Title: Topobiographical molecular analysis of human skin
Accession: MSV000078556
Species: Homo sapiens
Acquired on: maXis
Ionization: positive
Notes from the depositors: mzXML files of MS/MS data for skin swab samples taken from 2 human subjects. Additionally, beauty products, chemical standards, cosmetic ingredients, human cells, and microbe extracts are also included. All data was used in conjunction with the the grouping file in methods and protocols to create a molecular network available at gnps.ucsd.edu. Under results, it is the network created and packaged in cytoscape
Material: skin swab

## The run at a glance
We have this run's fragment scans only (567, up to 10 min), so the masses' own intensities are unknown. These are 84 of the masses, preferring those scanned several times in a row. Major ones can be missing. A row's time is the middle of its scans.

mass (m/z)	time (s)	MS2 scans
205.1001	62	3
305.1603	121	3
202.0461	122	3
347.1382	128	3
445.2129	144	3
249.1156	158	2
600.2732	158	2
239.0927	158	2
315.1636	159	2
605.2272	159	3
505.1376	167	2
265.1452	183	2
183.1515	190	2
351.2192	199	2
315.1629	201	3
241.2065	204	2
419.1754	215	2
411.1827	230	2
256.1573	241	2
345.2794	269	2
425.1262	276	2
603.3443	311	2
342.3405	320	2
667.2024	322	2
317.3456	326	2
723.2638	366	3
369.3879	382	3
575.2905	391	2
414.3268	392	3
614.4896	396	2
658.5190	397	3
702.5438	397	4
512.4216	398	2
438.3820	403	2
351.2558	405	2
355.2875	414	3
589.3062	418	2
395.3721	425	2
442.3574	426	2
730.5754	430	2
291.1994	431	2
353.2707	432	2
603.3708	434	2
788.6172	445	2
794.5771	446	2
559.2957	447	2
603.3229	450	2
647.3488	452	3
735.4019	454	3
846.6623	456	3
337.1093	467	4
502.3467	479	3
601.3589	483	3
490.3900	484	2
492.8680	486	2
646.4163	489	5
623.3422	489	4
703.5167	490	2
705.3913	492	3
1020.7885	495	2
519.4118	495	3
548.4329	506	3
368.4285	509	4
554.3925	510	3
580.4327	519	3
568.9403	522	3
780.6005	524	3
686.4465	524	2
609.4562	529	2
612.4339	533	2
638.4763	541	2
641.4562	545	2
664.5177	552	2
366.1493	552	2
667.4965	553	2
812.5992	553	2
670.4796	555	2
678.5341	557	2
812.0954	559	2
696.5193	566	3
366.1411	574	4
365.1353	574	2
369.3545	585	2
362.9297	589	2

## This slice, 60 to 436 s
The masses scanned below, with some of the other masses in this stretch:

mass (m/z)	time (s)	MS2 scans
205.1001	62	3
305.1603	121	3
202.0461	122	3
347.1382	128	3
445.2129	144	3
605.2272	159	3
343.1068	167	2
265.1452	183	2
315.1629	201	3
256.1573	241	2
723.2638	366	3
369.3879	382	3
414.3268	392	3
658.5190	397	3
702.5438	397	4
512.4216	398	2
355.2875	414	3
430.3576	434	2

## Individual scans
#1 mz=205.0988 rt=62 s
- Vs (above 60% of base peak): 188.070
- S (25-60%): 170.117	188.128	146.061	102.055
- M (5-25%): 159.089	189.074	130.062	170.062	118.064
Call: Ion formula probably C11H13N2O2+. A better scan would help confirm this. Confidence 0.87.
Possible structures for C11H12N2O2 [M+H]+ (probability): Tryptophan, NC(Cc1c[nH]c2ccccc12)C(=O)O, p=20%; other, p=80%
Fragment ions: m/z 188.070 C11H10NO2+ (loss of NH3); m/z 159.089 C10H11N2+ (loss of CH2O2); m/z 146.061 C9H8NO+ (loss of C2H5NO); m/z 118.064 C8H8N+ (loss of C3H5NO2); m/z 102.055 C4H8NO2+

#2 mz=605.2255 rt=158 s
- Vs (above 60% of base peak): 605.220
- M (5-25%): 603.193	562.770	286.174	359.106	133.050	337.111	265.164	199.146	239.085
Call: Ion formula probably C28H38NaO13+. A better scan would help confirm this. Confidence 0.66.
Possible structures for C28H38O13 [M+Na]+ (probability): Lyoniresinol 9'-glucoside, COc1cc(C2c3c(cc(OC)c(O)c3OC)CC(CO)C2COC2OC(CO)C(O)C(O)C2O)cc(OC)c1O, p=36%; other, p=64%
Fragment ions: m/z 605.220 C28H38NaO13+ (precursor); m/z 265.164 C12H25O6+; m/z 133.050 C5H9O4+

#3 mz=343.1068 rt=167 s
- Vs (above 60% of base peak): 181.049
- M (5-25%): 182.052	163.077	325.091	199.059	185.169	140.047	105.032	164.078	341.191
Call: Ion formula C15H19O9+; adduct and structure open. Confidence 1.00.
Fragment ions: m/z 325.091 C15H17O8+ (loss of H2O); m/z 199.059 C9H11O5+; m/z 181.049 C9H9O4+; m/z 105.032 C7H5O+

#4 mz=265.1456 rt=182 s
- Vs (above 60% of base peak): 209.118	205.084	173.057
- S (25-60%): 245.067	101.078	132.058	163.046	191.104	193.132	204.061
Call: Ion formula probably C15H21O4+.

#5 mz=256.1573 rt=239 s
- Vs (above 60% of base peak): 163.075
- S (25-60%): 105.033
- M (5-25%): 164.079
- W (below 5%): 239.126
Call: C13H22NO4+; most likely C13H18O4 as [M+NH4]+. No structure assigned. Confidence 0.92. Likely class: Benzene and substituted derivatives.
Possible structures for C13H18O4 [M+NH4]+ (probability): 1-(2-hydroxypropoxy)propan-2-yl benzoate, CC(O)COCC(C)OC(=O)c1ccccc1, p=28%; 1-(1-hydroxypropan-2-yloxy)propan-2-yl benzoate, CC(CO)OCC(C)OC(=O)c1ccccc1, p=9%; 2-(2-hydroxypropoxy)propyl benzoate, CC(O)COC(C)COC(=O)c1ccccc1, p=7%; 2-(1-hydroxypropan-2-yloxy)propyl benzoate, CC(CO)OC(C)COC(=O)c1ccccc1, p=3%; other, p=53%
Fragment ions: m/z 239.126 C13H19O4+ (loss of NH3); m/z 163.075 C10H11O2+; m/z 105.033 C7H5O+

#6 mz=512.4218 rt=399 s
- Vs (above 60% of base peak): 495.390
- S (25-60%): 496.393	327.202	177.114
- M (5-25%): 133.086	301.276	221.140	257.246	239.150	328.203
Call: Ion formula C26H58NO8+; adduct and structure open. Confidence 0.93. Likely class: Organooxygen compounds.
Fragment ions: m/z 495.390 C26H55O8+ (loss of NH3); m/z 327.202 C14H31O8+; m/z 257.246 C16H33O2+; m/z 239.150 C10H23O6+; m/z 133.086 C6H13O3+

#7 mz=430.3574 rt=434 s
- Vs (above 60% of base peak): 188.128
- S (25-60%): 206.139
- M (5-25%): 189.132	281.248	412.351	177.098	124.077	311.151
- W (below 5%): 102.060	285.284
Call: C24H48NO5+; most likely C24H47NO5 as [M+H]+. No structure assigned. Confidence 0.93. Likely class: Fatty Acyls.
Fragment ions: m/z 281.248 C18H33O2+; m/z 206.139 C9H20NO4+; m/z 188.128 C9H18NO3+; m/z 124.077 C7H10NO+

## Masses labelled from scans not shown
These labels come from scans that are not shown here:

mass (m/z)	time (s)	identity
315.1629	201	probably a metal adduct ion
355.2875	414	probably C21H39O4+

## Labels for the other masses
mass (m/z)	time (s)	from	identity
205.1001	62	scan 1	tentatively C11H13N2O2+
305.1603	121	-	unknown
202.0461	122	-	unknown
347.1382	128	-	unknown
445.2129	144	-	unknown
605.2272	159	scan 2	tentatively C28H38NaO13+
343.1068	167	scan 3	C15H19O9+
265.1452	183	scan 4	tentatively C15H21O4+
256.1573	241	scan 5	probably C13H18O4 [M+NH4]+
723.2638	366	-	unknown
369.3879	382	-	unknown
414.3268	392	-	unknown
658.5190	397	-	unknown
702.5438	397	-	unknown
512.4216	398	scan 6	C26H58NO8+
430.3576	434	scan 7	probably C24H47NO5 [M+H]+